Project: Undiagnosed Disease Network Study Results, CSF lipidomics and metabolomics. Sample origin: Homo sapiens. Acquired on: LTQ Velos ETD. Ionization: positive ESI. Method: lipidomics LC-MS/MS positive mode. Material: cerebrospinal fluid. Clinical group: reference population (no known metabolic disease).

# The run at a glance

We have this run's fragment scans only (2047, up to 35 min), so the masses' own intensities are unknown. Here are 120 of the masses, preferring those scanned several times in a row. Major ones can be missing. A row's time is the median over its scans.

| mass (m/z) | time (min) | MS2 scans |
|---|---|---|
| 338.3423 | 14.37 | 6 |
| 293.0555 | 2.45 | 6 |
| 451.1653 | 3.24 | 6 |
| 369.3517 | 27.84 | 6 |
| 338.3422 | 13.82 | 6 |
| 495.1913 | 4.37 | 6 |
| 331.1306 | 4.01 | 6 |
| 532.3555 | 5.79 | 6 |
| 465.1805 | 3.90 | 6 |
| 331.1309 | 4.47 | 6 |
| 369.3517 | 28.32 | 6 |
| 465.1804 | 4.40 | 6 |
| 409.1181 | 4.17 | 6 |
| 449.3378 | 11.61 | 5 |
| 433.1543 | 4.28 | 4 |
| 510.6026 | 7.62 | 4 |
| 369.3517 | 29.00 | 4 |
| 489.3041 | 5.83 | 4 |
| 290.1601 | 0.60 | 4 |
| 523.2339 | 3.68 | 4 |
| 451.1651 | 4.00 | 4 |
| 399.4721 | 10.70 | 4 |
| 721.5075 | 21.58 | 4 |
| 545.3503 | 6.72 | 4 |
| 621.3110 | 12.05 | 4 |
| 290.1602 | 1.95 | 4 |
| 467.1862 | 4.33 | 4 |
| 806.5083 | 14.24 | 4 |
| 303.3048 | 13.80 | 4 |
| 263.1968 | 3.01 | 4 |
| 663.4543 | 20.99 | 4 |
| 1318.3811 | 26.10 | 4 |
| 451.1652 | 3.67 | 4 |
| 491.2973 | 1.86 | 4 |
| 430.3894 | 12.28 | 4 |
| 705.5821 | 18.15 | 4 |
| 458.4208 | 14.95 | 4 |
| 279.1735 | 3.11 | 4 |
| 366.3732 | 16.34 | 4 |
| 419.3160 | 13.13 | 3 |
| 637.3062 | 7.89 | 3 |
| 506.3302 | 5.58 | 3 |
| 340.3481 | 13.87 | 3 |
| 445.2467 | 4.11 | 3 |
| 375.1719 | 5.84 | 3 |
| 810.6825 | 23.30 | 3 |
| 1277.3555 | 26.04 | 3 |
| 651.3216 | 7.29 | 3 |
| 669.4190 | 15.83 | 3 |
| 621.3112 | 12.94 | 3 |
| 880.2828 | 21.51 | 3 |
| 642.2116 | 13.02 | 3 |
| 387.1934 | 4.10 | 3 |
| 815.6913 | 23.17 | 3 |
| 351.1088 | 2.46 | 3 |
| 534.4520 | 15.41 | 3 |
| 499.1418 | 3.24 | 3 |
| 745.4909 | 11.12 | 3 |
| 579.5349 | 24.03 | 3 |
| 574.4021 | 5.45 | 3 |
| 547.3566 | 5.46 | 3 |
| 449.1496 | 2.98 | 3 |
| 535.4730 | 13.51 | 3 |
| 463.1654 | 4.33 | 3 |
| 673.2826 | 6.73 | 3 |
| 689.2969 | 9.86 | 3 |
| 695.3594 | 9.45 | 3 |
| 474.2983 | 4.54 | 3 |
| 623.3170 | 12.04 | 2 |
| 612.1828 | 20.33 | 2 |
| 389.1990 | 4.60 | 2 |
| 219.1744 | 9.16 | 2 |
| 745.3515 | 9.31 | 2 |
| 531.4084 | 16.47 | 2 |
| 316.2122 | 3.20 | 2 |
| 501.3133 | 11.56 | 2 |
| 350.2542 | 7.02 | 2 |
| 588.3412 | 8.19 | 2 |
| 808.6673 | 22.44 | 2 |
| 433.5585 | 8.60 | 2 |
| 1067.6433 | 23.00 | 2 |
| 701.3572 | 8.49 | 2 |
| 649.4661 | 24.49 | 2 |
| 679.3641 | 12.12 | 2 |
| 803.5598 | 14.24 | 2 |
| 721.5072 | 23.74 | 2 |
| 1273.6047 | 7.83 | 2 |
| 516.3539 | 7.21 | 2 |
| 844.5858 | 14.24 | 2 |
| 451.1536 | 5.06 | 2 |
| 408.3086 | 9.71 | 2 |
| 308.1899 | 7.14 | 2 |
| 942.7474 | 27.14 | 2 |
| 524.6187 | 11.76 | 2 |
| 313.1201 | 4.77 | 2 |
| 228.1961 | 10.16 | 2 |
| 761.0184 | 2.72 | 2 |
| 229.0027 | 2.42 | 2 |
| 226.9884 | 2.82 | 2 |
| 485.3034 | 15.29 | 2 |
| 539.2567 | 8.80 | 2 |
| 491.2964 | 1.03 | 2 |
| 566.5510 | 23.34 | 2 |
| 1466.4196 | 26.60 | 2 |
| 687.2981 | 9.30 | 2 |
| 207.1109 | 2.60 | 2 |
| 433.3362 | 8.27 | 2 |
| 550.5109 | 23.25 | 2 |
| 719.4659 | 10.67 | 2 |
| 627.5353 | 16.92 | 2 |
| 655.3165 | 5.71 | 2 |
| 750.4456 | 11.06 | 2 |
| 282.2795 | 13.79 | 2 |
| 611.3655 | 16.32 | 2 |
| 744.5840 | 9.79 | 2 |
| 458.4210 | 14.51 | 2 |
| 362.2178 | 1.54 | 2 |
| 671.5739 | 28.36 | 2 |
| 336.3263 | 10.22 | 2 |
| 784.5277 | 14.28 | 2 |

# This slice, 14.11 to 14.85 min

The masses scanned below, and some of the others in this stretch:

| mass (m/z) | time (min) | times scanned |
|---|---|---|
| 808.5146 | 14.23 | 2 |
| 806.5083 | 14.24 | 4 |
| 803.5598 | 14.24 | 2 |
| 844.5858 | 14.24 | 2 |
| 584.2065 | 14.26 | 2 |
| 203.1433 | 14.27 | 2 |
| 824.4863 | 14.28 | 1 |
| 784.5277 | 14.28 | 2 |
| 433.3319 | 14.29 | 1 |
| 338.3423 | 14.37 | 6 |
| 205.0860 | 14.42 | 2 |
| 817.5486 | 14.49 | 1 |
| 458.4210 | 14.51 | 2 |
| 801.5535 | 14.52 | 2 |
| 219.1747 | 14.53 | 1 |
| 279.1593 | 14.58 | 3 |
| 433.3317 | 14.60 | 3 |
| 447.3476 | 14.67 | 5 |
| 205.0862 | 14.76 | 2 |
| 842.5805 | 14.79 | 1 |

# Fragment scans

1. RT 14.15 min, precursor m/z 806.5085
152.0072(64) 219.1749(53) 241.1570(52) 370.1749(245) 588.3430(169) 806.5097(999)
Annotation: Tentatively CC(C)Cc1cc(Cn2c(=O)n(Cc3cc(CC(C)C)c(O)c(C(C)(C)C)c3)c(=O)n(Cc3cc(CC(C)C)c(O)c(C(C)(C)C)c3)c2=O)cc(C(C)(C)C)c1O or a related isomer (C48H69N3O6, [M+Na]+). Confidence 0.51. Likely class: Benzene and substituted derivatives.
Peak assignments: 806.5097 C48H69N3NaO6+ (precursor); 370.1749 C18H25N3NaO4+; 241.1570 C15H22NaO+; 219.1749 C15H23O+; 152.0072 C3H3N3NaO3+

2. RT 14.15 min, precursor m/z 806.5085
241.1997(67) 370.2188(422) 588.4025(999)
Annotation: Likely formula C48H69N3O6 ([M+Na]+, ion C48H69N3NaO6+). Confidence 0.75. Likely class: Benzene and substituted derivatives. A better scan would help confirm this.

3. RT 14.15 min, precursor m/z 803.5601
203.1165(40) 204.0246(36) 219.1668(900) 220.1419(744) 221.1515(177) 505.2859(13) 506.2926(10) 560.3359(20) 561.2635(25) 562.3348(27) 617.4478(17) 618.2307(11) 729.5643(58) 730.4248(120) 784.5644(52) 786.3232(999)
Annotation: Best ion formula, uncertain: C48H73N4O6+. What was isolated is the M+2 isotope of that ion.

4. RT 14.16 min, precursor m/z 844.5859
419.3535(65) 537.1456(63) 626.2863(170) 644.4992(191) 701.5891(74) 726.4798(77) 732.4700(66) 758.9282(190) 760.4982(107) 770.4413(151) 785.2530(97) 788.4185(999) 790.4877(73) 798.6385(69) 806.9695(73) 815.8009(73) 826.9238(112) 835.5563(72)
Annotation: Best ion formula, uncertain: C49H83NO8P+. Some main peaks are unassigned, so the spectrum may be mixed.

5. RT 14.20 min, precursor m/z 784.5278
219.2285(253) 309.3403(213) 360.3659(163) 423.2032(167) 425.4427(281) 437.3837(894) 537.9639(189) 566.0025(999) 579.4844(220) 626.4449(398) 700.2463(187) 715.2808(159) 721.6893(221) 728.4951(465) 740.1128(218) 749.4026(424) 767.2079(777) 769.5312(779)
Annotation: Comes out with scan 1, and together they fit one molecule, C48H69N3O6, as [M+Na]+ there and [M+H]+ here. So this ion is probably C48H70N3O6+.

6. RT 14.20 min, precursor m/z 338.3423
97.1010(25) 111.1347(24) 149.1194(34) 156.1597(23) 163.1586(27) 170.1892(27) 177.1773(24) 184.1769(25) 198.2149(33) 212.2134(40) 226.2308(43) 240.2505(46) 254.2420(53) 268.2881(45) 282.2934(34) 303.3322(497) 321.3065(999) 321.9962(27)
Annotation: Best ion formula, uncertain: C22H44NO+. A better scan would help confirm this. Some main peaks are unassigned, so the spectrum may be mixed.

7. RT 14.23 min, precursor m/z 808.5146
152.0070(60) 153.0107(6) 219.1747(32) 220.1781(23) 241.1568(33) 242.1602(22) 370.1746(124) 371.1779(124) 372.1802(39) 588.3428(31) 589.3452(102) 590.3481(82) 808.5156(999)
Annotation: Best ion formula, uncertain: C48H69N3NaO6+. What was isolated is the M+2 isotope of that ion. Confidence 0.61.

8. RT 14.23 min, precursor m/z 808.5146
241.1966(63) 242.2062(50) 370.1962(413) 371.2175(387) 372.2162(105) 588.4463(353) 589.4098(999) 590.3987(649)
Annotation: Best ion formula, uncertain: C48H69N3NaO6+. What was isolated is the M+2 isotope of that ion. Confidence 0.60.

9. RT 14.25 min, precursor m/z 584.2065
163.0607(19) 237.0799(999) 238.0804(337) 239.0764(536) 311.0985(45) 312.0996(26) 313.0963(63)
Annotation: Ranked ion formulas (unconfirmed): C29H34N3O8S+ 0.16.

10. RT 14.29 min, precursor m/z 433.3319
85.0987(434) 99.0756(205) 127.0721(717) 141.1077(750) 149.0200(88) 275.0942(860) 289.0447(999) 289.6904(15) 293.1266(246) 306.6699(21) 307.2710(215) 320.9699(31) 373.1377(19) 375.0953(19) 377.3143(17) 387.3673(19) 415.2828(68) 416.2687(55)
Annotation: Best ion formula, uncertain: C27H45O4+. A better scan would help confirm this. Some main peaks are unassigned, so the spectrum may be mixed.

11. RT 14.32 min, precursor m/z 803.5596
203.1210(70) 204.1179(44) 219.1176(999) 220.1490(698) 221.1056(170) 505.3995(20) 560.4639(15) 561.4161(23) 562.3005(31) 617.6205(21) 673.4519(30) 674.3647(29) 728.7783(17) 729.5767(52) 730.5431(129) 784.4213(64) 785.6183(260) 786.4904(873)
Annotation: Best ion formula, uncertain: C48H73N4O6+. What was isolated is the M+2 isotope of that ion.

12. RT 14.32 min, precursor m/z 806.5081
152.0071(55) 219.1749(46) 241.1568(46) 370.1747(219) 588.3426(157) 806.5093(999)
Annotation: Tentatively CC(C)Cc1cc(Cn2c(=O)n(Cc3cc(CC(C)C)c(O)c(C(C)(C)C)c3)c(=O)n(Cc3cc(CC(C)C)c(O)c(C(C)(C)C)c3)c2=O)cc(C(C)(C)C)c1O or a related isomer (C48H69N3O6, [M+Na]+). Confidence 0.51.
Peak assignments: 806.5093 C48H69N3NaO6+ (precursor); 370.1747 C18H25N3NaO4+; 241.1568 C15H22NaO+; 219.1749 C15H23O+; 152.0071 C3H3N3NaO3+

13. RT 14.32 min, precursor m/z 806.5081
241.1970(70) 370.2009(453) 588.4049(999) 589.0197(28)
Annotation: Likely formula C48H69N3O6 ([M+Na]+, ion C48H69N3NaO6+). Confidence 0.75. Likely class: Benzene and substituted derivatives. A better scan would help confirm this.
Peak assignments: 370.2009 C22H28NO4+

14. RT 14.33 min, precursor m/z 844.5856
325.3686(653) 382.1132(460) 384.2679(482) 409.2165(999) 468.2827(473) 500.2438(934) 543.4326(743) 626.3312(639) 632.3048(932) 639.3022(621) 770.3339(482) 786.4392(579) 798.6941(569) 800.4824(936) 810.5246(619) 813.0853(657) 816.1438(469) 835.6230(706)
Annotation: Best ion formula, uncertain: C49H83NO8P+.

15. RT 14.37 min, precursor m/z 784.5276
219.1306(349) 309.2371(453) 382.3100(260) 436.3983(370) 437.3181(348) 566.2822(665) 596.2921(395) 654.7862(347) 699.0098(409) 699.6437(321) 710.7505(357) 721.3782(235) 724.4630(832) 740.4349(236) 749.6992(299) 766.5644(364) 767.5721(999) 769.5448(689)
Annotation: This mass peaks at the same time as that of scan 1, and together they fit one molecule, C48H69N3O6, as [M+Na]+ there and [M+H]+ here. The ion is then C48H70N3O6+.

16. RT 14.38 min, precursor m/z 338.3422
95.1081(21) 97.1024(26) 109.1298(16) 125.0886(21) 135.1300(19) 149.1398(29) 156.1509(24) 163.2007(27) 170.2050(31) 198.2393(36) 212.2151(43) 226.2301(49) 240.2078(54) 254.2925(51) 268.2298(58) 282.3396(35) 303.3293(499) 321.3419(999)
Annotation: Best ion formula, uncertain: C22H44NO+. A better scan would help confirm this.

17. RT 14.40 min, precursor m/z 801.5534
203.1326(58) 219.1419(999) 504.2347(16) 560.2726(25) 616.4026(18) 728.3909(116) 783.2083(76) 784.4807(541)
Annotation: Best ion formula, uncertain: C48H73N4O6+. A better scan would help confirm this. Some main peaks are unassigned, so the spectrum may be mixed.

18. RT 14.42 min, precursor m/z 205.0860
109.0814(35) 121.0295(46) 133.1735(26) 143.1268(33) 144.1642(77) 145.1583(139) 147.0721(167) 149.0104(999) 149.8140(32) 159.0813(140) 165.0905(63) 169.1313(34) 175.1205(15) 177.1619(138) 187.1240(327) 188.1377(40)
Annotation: Best ion formula, uncertain: C12H13O3+. Some main peaks are unassigned, so the spectrum may be mixed.

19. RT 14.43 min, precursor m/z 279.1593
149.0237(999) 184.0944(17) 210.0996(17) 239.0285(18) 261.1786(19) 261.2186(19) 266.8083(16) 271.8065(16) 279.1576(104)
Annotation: Tentatively Dibutyl phthalate, CCCCOC(=O)c1ccccc1C(=O)OCCCC or a related isomer (C16H22O4, [M+H]+). Confidence 0.51. Likely class: Benzene and substituted derivatives.
Peak assignments: 279.1576 C16H23O4+ (precursor); 149.0237 C8H5O3+

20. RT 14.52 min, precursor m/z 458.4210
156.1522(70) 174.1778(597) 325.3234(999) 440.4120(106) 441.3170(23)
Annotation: The ion is C27H56NO4+. A better scan would help confirm this.

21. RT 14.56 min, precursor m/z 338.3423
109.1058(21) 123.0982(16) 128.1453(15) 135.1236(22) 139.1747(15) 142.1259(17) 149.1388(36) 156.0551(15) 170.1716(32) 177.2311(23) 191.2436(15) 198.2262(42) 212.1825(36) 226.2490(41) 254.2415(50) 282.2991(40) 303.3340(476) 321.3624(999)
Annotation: The ion is C22H44NO+. A better scan would help confirm this. Some main peaks are unassigned, so the spectrum may be mixed.

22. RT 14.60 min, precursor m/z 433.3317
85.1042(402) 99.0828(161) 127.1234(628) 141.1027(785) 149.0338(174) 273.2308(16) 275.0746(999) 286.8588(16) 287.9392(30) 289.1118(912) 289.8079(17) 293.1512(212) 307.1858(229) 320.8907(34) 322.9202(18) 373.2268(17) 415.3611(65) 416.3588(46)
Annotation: Best ion formula, uncertain: C27H45O4+. A better scan would help confirm this. Some main peaks are unassigned, so the spectrum may be mixed.

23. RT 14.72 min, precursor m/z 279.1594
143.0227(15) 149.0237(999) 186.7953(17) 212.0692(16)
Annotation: Likely formula C16H22O4 ([M+H]+, ion C16H23O4+). Confidence 0.83. Likely class: Benzene and substituted derivatives.
Chance of each structure for C16H22O4 [M+H]+: Dibutyl phthalate, CCCCOC(=O)c1ccccc1C(=O)OCCCC, p=34%; Diisobutyl phthalate, CC(C)COC(=O)c1ccccc1C(=O)OCC(C)C, p=7%; Octyl hydrogen phthalate, CCCCCCCCOC(=O)c1ccccc1C(=O)O, p=7%; none of these, p=52%
Peak assignments: 149.0237 C8H5O3+

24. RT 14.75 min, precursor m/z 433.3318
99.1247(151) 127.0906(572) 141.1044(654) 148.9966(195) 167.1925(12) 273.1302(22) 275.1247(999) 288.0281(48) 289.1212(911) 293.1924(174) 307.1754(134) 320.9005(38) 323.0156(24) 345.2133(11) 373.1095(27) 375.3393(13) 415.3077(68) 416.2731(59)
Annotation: Best ion formula, uncertain: C27H45O4+. A better scan would help confirm this. Some main peaks are unassigned, so the spectrum may be mixed.

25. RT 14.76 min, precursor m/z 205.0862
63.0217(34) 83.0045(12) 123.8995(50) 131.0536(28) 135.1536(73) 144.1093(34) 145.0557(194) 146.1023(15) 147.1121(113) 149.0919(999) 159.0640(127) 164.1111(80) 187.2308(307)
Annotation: Best ion formula, uncertain: C12H13O3+. A better scan would help confirm this. Some main peaks are unassigned, so the spectrum may be mixed.

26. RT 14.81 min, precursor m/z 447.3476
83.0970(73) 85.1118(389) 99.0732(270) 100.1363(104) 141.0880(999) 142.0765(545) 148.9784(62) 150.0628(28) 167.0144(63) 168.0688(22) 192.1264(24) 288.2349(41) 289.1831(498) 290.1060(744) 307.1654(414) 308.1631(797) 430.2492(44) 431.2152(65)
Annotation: Best ion formula, uncertain: C28H47O4+. A better scan would help confirm this. Some main peaks are unassigned, so the spectrum may be mixed.

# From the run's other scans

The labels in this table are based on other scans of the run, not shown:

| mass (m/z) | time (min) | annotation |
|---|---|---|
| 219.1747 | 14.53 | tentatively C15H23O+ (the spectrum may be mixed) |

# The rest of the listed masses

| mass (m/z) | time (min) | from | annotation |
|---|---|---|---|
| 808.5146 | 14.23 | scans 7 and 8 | perhaps an isotope peak of C48H69N3NaO6+ |
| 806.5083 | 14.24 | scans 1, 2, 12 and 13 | tentatively CC(C)Cc1cc(Cn2c(=O)n(Cc3cc(CC(C)C)c(O)c(C(C)(C)C)c3)c(=O)n(Cc3cc(CC(C)C)c(O)c(C(C)(C)C)c3)c2=O)cc(C(C)(C)C)c1O or an isomer, C48H69N3O6 [M+Na]+, usually a lab contaminant |
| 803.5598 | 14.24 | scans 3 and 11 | perhaps an isotope peak of C48H73N4O6+ |
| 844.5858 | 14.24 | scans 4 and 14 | tentatively C49H83NO8P+ (the spectrum may be mixed) |
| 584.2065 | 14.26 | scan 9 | unknown |
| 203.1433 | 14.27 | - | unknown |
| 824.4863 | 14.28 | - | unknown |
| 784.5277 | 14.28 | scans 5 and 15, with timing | probably [M+H]+ of the molecule that gives 806.5083 (C48H69N3O6), usually a lab contaminant |
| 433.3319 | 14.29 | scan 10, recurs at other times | tentatively C27H45O4+ (the spectrum may be mixed) (perhaps background, or a peak's tail) |
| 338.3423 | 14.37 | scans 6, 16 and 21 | tentatively C22H44NO+ (the spectrum may be mixed) |
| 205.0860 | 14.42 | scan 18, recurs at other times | tentatively C12H13O3+ (the spectrum may be mixed) (perhaps background, or a peak's tail) |
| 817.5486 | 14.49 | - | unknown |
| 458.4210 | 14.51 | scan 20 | probably C27H56NO4+ |
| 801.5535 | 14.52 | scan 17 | tentatively C48H73N4O6+ (the spectrum may be mixed) |
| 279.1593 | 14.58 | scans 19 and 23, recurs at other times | tentatively Dibutyl phthalate or an isomer, C16H22O4 [M+H]+, usually a lab contaminant (perhaps background, or a peak's tail) |
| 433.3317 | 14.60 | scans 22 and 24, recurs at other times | tentatively C27H45O4+ (the spectrum may be mixed) (perhaps background, or a peak's tail) |
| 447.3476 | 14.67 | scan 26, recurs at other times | tentatively C28H47O4+ (the spectrum may be mixed) (perhaps background, or a peak's tail) |
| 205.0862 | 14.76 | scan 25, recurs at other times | tentatively C12H13O3+ (the spectrum may be mixed) (perhaps background, or a peak's tail) |
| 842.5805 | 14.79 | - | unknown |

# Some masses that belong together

- At 14.24 min, 2 masses probably come from one molecule, tentatively CC(C)Cc1cc(Cn2c(=O)n(Cc3cc(CC(C)C)c(O)c(C(C)(C)C)c3)c(=O)n(Cc3cc(CC(C)C)c(O)c(C(C)(C)C)c3)c2=O)cc(C(C)(C)C)c1O or an isomer (C48H69N3O6), usually a lab contaminant: 806.5083 [M+Na]+ and 784.5277 [M+H]+.